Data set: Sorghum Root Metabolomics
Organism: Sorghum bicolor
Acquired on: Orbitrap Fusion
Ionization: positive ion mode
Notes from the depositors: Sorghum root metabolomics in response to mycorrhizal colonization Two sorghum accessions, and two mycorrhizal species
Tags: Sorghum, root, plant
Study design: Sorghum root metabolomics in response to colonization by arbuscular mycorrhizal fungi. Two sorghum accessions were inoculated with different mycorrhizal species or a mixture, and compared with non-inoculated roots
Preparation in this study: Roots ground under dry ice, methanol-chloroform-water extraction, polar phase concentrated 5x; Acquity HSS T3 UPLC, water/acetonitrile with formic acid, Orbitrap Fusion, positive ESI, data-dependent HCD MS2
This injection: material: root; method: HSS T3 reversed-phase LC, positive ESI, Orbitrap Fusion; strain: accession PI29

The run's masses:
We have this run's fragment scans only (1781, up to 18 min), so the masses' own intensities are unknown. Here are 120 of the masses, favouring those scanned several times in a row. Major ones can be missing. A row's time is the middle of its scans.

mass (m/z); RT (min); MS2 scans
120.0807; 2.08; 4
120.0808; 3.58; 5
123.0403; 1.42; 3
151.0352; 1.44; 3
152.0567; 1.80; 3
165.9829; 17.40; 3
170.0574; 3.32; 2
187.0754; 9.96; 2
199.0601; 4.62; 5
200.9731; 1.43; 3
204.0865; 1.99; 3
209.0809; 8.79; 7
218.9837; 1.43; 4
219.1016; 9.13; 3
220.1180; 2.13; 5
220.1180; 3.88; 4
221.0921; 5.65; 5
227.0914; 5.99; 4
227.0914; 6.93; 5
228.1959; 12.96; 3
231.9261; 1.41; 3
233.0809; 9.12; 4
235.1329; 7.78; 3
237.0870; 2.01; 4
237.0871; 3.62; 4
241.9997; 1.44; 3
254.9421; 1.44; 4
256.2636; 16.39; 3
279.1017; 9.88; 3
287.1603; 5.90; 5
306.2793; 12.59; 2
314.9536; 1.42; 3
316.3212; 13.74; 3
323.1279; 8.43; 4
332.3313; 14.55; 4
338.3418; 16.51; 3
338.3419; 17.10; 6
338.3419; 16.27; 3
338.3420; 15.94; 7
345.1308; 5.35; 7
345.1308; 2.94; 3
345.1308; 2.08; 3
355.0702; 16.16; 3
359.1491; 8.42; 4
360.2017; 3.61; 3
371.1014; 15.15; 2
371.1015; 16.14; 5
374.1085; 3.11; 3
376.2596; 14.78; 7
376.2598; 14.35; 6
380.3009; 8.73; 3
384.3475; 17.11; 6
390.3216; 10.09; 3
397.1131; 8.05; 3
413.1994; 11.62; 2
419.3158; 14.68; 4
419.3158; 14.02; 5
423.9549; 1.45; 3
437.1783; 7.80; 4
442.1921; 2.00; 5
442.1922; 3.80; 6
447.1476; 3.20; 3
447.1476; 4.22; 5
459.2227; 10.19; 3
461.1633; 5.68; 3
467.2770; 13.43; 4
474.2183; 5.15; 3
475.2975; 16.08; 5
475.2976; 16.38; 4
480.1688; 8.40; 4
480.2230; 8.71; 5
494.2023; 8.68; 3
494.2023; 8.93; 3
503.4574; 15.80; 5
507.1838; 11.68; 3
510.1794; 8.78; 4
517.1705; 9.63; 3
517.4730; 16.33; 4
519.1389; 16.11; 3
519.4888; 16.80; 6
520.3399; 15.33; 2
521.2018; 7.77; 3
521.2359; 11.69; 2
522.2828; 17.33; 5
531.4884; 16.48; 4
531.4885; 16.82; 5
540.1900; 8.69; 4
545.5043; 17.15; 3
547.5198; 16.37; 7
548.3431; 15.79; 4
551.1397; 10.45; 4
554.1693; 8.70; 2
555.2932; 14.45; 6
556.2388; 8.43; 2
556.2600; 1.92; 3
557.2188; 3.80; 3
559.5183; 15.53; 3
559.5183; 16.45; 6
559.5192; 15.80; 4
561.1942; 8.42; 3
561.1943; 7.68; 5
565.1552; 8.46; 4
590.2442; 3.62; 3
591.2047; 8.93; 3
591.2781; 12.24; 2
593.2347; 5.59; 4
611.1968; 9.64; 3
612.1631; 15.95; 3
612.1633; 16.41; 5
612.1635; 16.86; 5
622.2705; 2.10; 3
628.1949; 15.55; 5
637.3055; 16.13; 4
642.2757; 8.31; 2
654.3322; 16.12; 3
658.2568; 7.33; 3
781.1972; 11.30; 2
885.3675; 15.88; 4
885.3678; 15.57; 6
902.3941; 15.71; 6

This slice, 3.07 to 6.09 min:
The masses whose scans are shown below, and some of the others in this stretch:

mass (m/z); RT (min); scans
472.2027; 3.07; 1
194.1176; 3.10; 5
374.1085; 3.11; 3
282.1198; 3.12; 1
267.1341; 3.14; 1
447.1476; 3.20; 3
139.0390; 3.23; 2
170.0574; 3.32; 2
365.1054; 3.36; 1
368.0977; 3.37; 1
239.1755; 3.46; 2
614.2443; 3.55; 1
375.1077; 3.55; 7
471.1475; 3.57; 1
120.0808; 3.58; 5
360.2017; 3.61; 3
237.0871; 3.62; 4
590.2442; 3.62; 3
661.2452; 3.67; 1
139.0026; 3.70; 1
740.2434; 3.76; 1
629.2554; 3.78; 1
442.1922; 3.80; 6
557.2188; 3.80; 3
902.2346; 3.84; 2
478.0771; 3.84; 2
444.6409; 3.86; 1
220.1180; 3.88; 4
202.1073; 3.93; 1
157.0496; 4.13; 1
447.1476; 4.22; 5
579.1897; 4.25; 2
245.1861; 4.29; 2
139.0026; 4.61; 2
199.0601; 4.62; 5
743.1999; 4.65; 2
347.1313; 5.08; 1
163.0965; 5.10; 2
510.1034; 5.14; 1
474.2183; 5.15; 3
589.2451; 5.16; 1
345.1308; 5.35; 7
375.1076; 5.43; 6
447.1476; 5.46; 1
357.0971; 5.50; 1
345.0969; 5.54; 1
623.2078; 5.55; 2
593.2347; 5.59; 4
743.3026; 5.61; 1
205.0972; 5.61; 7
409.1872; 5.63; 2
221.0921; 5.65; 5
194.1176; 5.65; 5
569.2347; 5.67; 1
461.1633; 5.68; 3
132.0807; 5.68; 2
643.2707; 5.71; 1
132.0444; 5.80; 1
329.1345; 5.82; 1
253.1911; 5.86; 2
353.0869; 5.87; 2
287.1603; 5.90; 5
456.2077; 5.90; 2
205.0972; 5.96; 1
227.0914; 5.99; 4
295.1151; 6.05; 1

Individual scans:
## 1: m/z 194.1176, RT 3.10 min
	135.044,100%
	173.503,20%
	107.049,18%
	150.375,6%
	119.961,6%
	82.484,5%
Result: Ion formula C11H16NO2+; adduct and structure open.
Peaks:
- 107.049 = C7H7O+ (C4H9NO lost)
- 135.044 = C8H7O2+ (C3H9N lost)

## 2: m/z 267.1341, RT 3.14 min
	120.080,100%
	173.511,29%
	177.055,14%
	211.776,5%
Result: Ion C13H19N2O4+, likely [M+H]+ of C13H18N2O4; structure open. Class: Carboxylic acids and derivatives. A better scan would help confirm this.
Peaks:
- 120.080 = C8H10N+

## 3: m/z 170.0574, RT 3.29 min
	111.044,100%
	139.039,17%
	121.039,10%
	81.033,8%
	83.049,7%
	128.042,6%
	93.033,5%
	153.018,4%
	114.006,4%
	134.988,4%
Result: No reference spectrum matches. Tentative formulas, best first: C4H13NO4P+, score 0.32. Low-mass fragments fit 139.039 C7H7O3+, 111.044 C6H7O2+, 81.033 C5H5O+.

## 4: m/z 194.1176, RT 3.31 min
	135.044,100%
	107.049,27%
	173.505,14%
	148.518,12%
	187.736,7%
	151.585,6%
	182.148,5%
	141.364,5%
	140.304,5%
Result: Ion formula C11H16NO2+; adduct and structure open.
Peaks:
- 107.049 = C7H7O+ (C4H9NO lost)
- 135.044 = C8H7O2+ (C3H9N lost)

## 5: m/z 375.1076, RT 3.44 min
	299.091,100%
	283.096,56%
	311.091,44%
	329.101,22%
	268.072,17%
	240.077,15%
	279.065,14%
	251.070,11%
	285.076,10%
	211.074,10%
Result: Ion C19H19O8+, likely [M+H]+ of C19H18O8; structure open.
Possible structures for C19H18O8 [M+H]+ (probability):
- COc1cc(C2Oc3c(OC)cc(C(=O)C(=O)O)cc3C2CO)ccc1O (in silico), p=0.16
- none of these, p=0.84
Peaks:
- 211.074 = C14H11O2+
- 240.077 = C15H12O3+•
- 268.072 = C16H12O4+•
- 283.096 = C17H15O4+ (C2H4O4 lost)
- 285.076 = C16H13O5+ (C3H6O3 lost)
- 299.091 = C17H15O5+ (C2H4O3 lost)
- 329.101 = C18H17O6+ (CH2O2 lost)

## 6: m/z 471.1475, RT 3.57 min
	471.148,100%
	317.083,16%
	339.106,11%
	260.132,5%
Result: Ion C19H28NaO12+, likely [M+Na]+ of C19H28O12; structure open.
Possible structures for C19H28O12 [M+Na]+ (probability):
- OCCc1ccc(OC2OC(CO)C(O)C(O)C2OC2OCC(O)(CO)C2O)c(O)c1, p=0.14
- none of these, p=0.86
Peaks:
- 317.083 = C11H18NaO9+
- 339.106 = C16H19O8+
- 471.148 = C19H28NaO12+ (precursor)

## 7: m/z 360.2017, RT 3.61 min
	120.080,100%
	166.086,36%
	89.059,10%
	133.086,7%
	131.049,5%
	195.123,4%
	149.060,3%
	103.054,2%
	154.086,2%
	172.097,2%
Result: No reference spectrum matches. No formula scored well. Low-mass fragments fit 133.086 C6H13O3+, 120.080 C8H10N+, 89.059 C4H9O2+. Often a marker: 120.080 (phenylalanine immonium); isomers are possible.

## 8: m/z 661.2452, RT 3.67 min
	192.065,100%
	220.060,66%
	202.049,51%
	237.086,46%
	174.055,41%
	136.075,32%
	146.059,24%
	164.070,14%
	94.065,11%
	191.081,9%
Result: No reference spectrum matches. Tentative formulas, best first: C28H41N2O16+, score 0.40. Low-mass fragments fit 136.075 C8H10NO+, 94.065 C6H8N+. Often a marker: 136.075 (tyrosine immonium); isomers are possible.

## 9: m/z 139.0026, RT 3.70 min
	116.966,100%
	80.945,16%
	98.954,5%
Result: Reads as inorganic or metal-containing ion.

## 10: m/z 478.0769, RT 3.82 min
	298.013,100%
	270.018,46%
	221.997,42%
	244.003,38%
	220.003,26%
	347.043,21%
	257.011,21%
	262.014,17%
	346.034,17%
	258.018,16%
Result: Probably not a sample metabolite as such: iron adduct ion, FeC17H26O12+.

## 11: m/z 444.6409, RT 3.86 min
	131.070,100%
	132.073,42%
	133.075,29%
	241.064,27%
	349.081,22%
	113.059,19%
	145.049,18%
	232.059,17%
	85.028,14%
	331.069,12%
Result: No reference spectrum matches. No formula scored well. Low-mass fragments fit 145.049 C6H9O4+, 131.070 C6H11O3+, 113.059 C6H9O2+, 85.028 C4H5O2+.

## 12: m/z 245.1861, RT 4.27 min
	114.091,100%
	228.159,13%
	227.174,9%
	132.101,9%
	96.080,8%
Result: [M+H]+ of C12H24N2O3, probably N-(6-aminohexanoyl)-6-aminohexanoic acid, NCCCCCC(=O)NCCCCCC(=O)O. Class: Fatty Acyls.
Possible structures for C12H24N2O3 [M+H]+ (probability):
- N-(6-aminohexanoyl)-6-aminohexanoic acid, NCCCCCC(=O)NCCCCCC(=O)O, p=0.73
- none of these, p=0.27
Peaks:
- 96.080 = C6H10N+
- 114.091 = C6H12NO+ from *C(=O)CCCCCN
- 132.101 = C6H14NO2+ from *NCCCCCC(=O)O
- 227.174 = C12H23N2O2+ (H2O lost)
- 228.159 = C12H22NO3+ (NH3 lost)

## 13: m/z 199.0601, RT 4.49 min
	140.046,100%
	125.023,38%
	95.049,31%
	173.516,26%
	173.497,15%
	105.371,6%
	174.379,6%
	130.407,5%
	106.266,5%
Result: [M+H]+ of C9H10O5, probably Syringic acid, COc1cc(C(=O)O)cc(OC)c1O. Class: Benzene and substituted derivatives.
Possible structures for C9H10O5 [M+H]+ (probability):
- Syringic acid, COc1cc(C(=O)O)cc(OC)c1O, p=0.75
- none of these, p=0.25
Peaks:
- 95.049 = C6H7O+
- 125.023 = C6H5O3+ (C3H6O2 lost)
- 140.046 = C7H8O3+•

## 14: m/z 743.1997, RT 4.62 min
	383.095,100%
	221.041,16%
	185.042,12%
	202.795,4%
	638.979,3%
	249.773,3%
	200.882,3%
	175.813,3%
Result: Ion formula probably C30H40NaO20+.

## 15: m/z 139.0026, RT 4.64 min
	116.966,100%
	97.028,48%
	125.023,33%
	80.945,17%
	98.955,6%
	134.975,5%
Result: Reads as inorganic or metal-containing ion.

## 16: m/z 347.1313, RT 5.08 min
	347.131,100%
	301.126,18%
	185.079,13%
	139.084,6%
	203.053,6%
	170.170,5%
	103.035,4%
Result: Ion C13H24NaO9+, likely [M+Na]+ of C13H24O9; structure open.

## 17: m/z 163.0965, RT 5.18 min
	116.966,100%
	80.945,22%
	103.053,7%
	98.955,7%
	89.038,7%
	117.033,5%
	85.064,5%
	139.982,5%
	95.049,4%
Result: Reads as inorganic or metal-containing ion.

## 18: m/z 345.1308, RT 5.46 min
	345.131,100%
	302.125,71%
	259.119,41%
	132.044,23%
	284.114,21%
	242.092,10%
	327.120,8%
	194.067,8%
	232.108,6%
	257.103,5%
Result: Probably not a sample metabolite as such: calcium adduct ion, CaC11H26N2O6Na+.

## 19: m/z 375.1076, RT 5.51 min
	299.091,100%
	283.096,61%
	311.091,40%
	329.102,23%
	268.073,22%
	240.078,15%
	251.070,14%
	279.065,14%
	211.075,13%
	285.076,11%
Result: Ion C19H19O8+, likely [M+H]+ of C19H18O8; structure open.

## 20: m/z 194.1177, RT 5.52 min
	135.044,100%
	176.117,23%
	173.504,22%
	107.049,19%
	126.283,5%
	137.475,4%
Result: Ion formula C11H16NO2+; adduct and structure open.
Peaks:
- 107.049 = C7H7O+ (C4H9NO lost)
- 135.044 = C8H7O2+ (C3H9N lost)

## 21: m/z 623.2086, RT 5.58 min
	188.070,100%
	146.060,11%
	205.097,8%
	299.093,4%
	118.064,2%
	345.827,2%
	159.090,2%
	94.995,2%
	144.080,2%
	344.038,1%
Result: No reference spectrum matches. Tentative formulas, best first: C28H35N2O14+, score 0.36.

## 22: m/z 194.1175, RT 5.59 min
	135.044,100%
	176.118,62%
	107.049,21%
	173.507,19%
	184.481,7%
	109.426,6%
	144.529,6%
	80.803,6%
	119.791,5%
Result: Ion formula probably C11H16NO2+.
Peaks:
- 107.049 = C7H7O+ (C4H9NO lost)
- 135.044 = C8H7O2+ (C3H9N lost)

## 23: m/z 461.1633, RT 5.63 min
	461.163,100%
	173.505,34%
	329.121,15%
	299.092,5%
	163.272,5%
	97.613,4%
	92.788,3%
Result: Ion formula probably C18H30NaO12+.

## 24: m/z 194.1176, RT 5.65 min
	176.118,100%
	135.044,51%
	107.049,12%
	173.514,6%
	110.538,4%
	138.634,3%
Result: Ion formula probably C11H16NO2+. Some main peaks are unassigned, so the spectrum may be mixed.

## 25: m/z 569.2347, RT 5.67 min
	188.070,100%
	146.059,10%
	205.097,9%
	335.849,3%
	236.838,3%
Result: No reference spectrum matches. Tentative formulas, best first: C26H37N2O12+, score 0.34.

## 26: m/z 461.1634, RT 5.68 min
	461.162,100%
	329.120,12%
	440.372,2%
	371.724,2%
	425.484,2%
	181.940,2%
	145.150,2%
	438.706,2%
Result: Ion formula probably C18H30NaO12+. A better scan would help confirm this.
Peaks:
- 329.120 = C13H22NaO8+
- 461.162 = C18H30NaO12+ (precursor)

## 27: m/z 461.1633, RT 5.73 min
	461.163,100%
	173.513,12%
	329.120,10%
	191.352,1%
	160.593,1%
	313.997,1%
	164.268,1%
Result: Ion formula probably C18H30NaO12+. A better scan would help confirm this.

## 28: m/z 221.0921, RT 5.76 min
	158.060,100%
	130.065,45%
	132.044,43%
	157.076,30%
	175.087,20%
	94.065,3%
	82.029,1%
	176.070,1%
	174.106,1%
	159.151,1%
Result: [M+H]+ of C11H12N2O3; best candidate, uncertain: Oxindolylalanine, NC(CC1C(=O)Nc2ccccc21)C(=O)O.
Possible structures for C11H12N2O3 [M+H]+ (probability):
- Oxindolylalanine, NC(CC1C(=O)Nc2ccccc21)C(=O)O, p=0.56
- O=C(O)C1CC2c3ccccc3NOC2N1, p=0.06
- O=C(O)C1CC2(O)c3ccccc3NC2N1, p=0.05
- none of these, p=0.33
Peaks:
- 130.065 = C9H8N+ (C2H5NO3 lost)
- 132.044 = C8H6NO+ (C3H7NO2 lost)
- 157.076 = C10H9N2+ (CH2O2 + H2O lost)
- 158.060 = C10H8NO+ (CH5NO2 lost)
- 175.087 = C10H11N2O+ (CH2O2 lost)

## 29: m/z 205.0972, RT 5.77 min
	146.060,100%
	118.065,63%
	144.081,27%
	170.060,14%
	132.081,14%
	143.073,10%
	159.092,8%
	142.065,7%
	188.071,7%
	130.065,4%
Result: [M+H]+ of Tryptophan (C11H12N2O2); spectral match. NC(Cc1c[nH]c2ccccc12)C(=O)O. (Organoheterocyclic compounds / Indoles and derivatives).
Peaks:
- 118.065 = C8H8N+ from *c1c[nH]c2ccccc12
- 130.065 = C9H8N+ indolylmethyl (quinolinium)
- 132.081 = C9H10N+ from *Cc1c[nH]c2ccccc12
- 142.065 = C10H8N+ (CH5NO2 lost)
- 143.073 = C10H9N+•
- 144.081 = C10H10N+ (CH3NO2 lost)
- 146.060 = C9H8NO+ (C2H5NO lost)
- 159.092 = C10H11N2+ tryptophan immonium
- 170.060 = C11H8NO+ (H2O + NH3 lost)
- 188.071 = C11H10NO2+ (NH3 lost)

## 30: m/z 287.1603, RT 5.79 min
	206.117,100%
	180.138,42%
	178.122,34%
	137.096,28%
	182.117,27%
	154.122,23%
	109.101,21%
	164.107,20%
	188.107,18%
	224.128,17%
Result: Ion C13H23N2O5+, likely [M+H]+ of C13H22N2O5; structure open.
Peaks:
- 109.101 = C8H13+
- 137.096 = C9H13O+
- 154.122 = C9H16NO+
- 164.107 = C10H14NO+
- 178.122 = C11H16NO+
- 180.138 = C11H18NO+
- 182.117 = C10H16NO2+
- 188.107 = C12H14NO+
- 206.117 = C12H16NO2+
- 224.128 = C12H18NO3+ (CH5NO2 lost)

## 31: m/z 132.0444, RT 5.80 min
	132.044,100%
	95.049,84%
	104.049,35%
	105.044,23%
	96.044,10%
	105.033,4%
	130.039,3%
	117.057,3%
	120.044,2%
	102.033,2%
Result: Ion formula probably C8H6NO+. Possibly formed in the source.

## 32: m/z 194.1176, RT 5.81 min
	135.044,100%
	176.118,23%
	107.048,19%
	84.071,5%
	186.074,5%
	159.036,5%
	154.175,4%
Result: Ion formula C11H16NO2+; adduct and structure open.
Peaks:
- 107.048 = C7H7O+ (C4H9NO lost)
- 135.044 = C8H7O2+ (C3H9N lost)

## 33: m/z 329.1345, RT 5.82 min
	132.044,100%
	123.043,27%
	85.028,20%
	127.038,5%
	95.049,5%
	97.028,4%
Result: [M+NH4]+ of C14H17NO7; a weak lead is Dhurrin, N#CC(OC1OC(CO)C(O)C(O)C1O)c1ccc(O)cc1 or something close to it.
Peaks:
- 85.028 = C4H5O2+
- 95.049 = C6H7O+
- 123.043 = C7H7O2+
- 127.038 = C6H7O3+
- 132.044 = C8H6NO+

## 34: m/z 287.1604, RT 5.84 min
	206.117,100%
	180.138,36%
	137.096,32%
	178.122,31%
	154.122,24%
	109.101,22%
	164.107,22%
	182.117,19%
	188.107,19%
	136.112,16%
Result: Ion C13H23N2O5+, likely [M+H]+ of C13H22N2O5; structure open. Class: Carboxylic acids and derivatives.
Peaks:
- 109.101 = C8H13+
- 136.112 = C9H14N+
- 137.096 = C9H13O+
- 154.122 = C9H16NO+
- 164.107 = C10H14NO+
- 178.122 = C11H16NO+
- 180.138 = C11H18NO+
- 182.117 = C10H16NO2+
- 188.107 = C12H14NO+
- 206.117 = C12H16NO2+

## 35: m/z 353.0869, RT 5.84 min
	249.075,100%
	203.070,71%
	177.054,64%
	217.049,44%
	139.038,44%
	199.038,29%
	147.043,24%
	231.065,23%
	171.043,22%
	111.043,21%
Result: Ion C16H17O9+, likely [M+H]+ of C16H16O9; structure open.
Peaks:
- 111.043 = C6H7O2+
- 139.038 = C7H7O3+
- 147.043 = C9H7O2+
- 171.043 = C11H7O2+
- 177.054 = C10H9O3+
- 199.038 = C12H7O3+
- 203.070 = C12H11O3+
- 217.049 = C12H9O4+
- 231.065 = C13H11O4+
- 249.075 = C13H13O5+

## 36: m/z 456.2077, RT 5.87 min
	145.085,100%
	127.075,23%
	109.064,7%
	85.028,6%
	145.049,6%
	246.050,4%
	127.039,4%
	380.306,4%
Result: Ion C18H34NO12+, likely [M+NH4]+ of C18H30O12; structure open.
Peaks:
- 85.028 = C4H5O2+
- 109.064 = C7H9O+
- 127.075 = C7H11O2+
- 145.049 = C6H9O4+
- 145.085 = C7H13O3+

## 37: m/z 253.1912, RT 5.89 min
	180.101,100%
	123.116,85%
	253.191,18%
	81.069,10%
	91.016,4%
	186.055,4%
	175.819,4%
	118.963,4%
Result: Ion C14H25N2O2+, likely [M+H]+ of C14H24N2O2; structure open.
Possible structures for C14H24N2O2 [M+H]+ (probability):
- CC1CC(=O)N(C2CC(C)(C)NC(C)(C)C2)C1=O, p=0.34
- 1-(2,2,6,6-tetramethylpiperidin-4-yl)piperidine-2,6-dione, CC1(C)CC(N2C(=O)CCCC2=O)CC(C)(C)N1, p=0.15
- none of these, p=0.51
Peaks:
- 81.069 = C6H9+
- 123.116 = C9H15+
- 180.101 = C10H14NO2+ (C4H11N lost)
- 253.191 = C14H25N2O2+ (precursor)

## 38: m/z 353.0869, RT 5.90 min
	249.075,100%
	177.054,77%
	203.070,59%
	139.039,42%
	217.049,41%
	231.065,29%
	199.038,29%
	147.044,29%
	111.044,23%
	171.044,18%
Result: Ion C16H17O9+, likely [M+H]+ of C16H16O9; structure open.
Peaks:
- 111.044 = C6H7O2+
- 139.039 = C7H7O3+
- 147.044 = C9H7O2+
- 171.044 = C11H7O2+
- 177.054 = C10H9O3+
- 199.038 = C12H7O3+
- 203.070 = C12H11O3+
- 217.049 = C12H9O4+
- 231.065 = C13H11O4+
- 249.075 = C13H13O5+

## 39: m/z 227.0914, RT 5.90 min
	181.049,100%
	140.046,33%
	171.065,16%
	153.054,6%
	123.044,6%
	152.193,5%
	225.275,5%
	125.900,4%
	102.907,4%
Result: [M+H]+ of C11H14O5; a weak lead is COc1cc(C(=O)CCO)cc(OC)c1O or something close to it. Class: Organooxygen compounds.
Possible structures for C11H14O5 [M+H]+ (probability):
- COc1cc(C(=O)CCO)cc(OC)c1O, p=0.30
- 3-hydroxy-1-(3-hydroxy-4,5-dimethoxyphenyl)propan-1-one, COc1cc(C(=O)CCO)cc(O)c1OC, p=0.04
- none of these, p=0.66
Peaks:
- 123.044 = C7H7O2+
- 140.046 = C7H8O3+•
- 153.054 = C8H9O3+ (C3H6O2 lost)
- 171.065 = C8H11O4+ (C3H4O lost)
- 181.049 = C9H9O4+ (C2H6O lost)

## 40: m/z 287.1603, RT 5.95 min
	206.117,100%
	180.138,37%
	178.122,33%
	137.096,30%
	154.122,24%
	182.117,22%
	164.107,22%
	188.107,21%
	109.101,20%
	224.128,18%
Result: Ion C13H23N2O5+, likely [M+H]+ of C13H22N2O5; structure open. Class: Carboxylic acids and derivatives.
Peaks:
- 109.101 = C8H13+
- 137.096 = C9H13O+
- 154.122 = C9H16NO+
- 164.107 = C10H14NO+
- 178.122 = C11H16NO+
- 180.138 = C11H18NO+
- 182.117 = C10H16NO2+
- 188.107 = C12H14NO+
- 206.117 = C12H16NO2+
- 224.128 = C12H18NO3+ (CH5NO2 lost)

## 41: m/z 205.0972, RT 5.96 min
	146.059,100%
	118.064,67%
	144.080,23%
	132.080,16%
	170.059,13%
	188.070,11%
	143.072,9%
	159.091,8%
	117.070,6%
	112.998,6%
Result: Tryptophan, C11H12N2O2, [M+H]+, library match (level 2). SMILES NC(Cc1c[nH]c2ccccc12)C(=O)O.
Peaks:
- 118.064 = C8H8N+ from *c1c[nH]c2ccccc12
- 132.080 = C9H10N+ from *Cc1c[nH]c2ccccc12
- 144.080 = C10H10N+ (CH3NO2 lost)
- 146.059 = C9H8NO+ (C2H5NO lost)
- 159.091 = C10H11N2+ tryptophan immonium
- 170.059 = C11H8NO+ (H2O + NH3 lost)
- 188.070 = C11H10NO2+ (NH3 lost)

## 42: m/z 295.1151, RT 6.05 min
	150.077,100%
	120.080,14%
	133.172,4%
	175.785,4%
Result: Ion formula probably C11H15N6O4+.
Possible structures for C11H14N6O4 [M+H]+ (probability):
- CNc1ncnc2c1ncn2C1OC(C(=O)O)C(N)C1O, p=0.17
- CC(O)C(NC(=O)N(C)c1ncnc2nc[nH]c12)C(=O)O, p=0.04
- none of these, p=0.79
Peaks:
- 120.080 = C8H10N+
- 150.077 = C6H8N5+

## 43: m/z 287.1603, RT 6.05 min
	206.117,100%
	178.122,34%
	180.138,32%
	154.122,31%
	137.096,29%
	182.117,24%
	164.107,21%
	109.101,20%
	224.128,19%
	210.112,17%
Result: Ion C13H23N2O5+, likely [M+H]+ of C13H22N2O5; structure open. Class: Carboxylic acids and derivatives.
Peaks:
- 109.101 = C8H13+
- 137.096 = C9H13O+
- 154.122 = C9H16NO+
- 164.107 = C10H14NO+
- 178.122 = C11H16NO+
- 180.138 = C11H18NO+
- 182.117 = C10H16NO2+
- 206.117 = C12H16NO2+
- 210.112 = C11H16NO3+ (C2H7NO2 lost)
- 224.128 = C12H18NO3+ (CH5NO2 lost)

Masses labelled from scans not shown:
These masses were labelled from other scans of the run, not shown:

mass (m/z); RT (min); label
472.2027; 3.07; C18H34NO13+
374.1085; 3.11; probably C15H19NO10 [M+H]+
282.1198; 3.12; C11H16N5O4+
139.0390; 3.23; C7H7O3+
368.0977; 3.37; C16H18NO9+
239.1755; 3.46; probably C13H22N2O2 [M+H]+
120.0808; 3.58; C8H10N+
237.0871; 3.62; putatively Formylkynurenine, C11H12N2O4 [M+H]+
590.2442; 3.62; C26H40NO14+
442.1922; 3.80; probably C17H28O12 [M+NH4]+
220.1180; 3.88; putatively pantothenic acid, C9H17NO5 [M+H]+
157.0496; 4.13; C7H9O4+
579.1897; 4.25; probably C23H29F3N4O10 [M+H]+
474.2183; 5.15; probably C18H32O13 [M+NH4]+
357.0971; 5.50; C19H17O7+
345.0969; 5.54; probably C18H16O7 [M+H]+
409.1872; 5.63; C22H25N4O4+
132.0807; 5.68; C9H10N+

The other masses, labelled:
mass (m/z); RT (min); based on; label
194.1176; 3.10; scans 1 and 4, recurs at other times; C11H16NO2+ (perhaps background, or a peak's tail)
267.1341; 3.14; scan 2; probably C13H18N2O4 [M+H]+
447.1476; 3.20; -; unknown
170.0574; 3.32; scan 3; unknown
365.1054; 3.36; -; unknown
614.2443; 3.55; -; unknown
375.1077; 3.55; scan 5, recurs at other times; probably C19H18O8 [M+H]+ (perhaps background, or a peak's tail)
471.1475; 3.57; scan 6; probably C19H28O12 [M+Na]+
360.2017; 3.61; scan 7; unknown
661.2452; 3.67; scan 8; unknown
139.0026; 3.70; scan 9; probably an inorganic or metal-containing ion
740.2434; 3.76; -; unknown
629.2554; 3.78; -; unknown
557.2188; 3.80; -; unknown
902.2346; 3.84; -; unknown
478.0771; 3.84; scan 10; probably an iron adduct ion
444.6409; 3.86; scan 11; unknown
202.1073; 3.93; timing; probably [M+H-H2O]+ of the molecule that gives 220.1180 (putatively pantothenic acid)
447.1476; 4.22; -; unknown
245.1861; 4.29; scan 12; likely N-(6-aminohexanoyl)-6-aminohexanoic acid, C12H24N2O3 [M+H]+, usually a lab contaminant
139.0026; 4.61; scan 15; probably an inorganic or metal-containing ion
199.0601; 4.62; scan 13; likely Syringic acid, C9H10O5 [M+H]+
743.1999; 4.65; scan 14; tentatively C30H40NaO20+
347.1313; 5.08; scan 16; probably C13H24O9 [M+Na]+
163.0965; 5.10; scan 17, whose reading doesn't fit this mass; unknown
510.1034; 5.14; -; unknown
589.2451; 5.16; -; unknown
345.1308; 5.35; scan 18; probably a calcium adduct ion
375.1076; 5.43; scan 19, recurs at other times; probably C19H18O8 [M+H]+ (perhaps background, or a peak's tail)
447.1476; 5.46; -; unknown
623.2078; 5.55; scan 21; unknown
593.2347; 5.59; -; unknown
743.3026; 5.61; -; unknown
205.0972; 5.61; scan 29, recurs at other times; putatively Tryptophan, C11H12N2O2 [M+H]+ (perhaps background, or a peak's tail)
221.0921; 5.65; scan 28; tentatively Oxindolylalanine, C11H12N2O3 [M+H]+
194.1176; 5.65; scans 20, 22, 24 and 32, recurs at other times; C11H16NO2+ (perhaps background, or a peak's tail)
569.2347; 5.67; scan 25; unknown
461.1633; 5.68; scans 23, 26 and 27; tentatively C18H30NaO12+
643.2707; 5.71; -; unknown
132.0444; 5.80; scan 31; tentatively C8H6NO+
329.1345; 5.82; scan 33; tentatively Dhurrin or an isomer, C14H17NO7 [M+NH4]+
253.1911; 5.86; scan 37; probably C14H24N2O2 [M+H]+
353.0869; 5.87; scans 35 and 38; probably C16H16O9 [M+H]+
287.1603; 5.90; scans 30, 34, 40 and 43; probably C13H22N2O5 [M+H]+
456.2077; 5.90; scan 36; probably C18H30O12 [M+NH4]+
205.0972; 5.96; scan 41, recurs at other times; putatively Tryptophan, C11H12N2O2 [M+H]+ (perhaps background, or a peak's tail)
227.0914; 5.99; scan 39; tentatively COc1cc(C(=O)CCO)cc(OC)c1O or an isomer, C11H14O5 [M+H]+
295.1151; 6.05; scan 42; tentatively C11H15N6O4+

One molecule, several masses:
- At 3.88 min, 2 masses probably come from one molecule, putatively pantothenic acid (C9H17NO5): 220.1180 [M+H]+ and 202.1073 [M+H-H2O]+.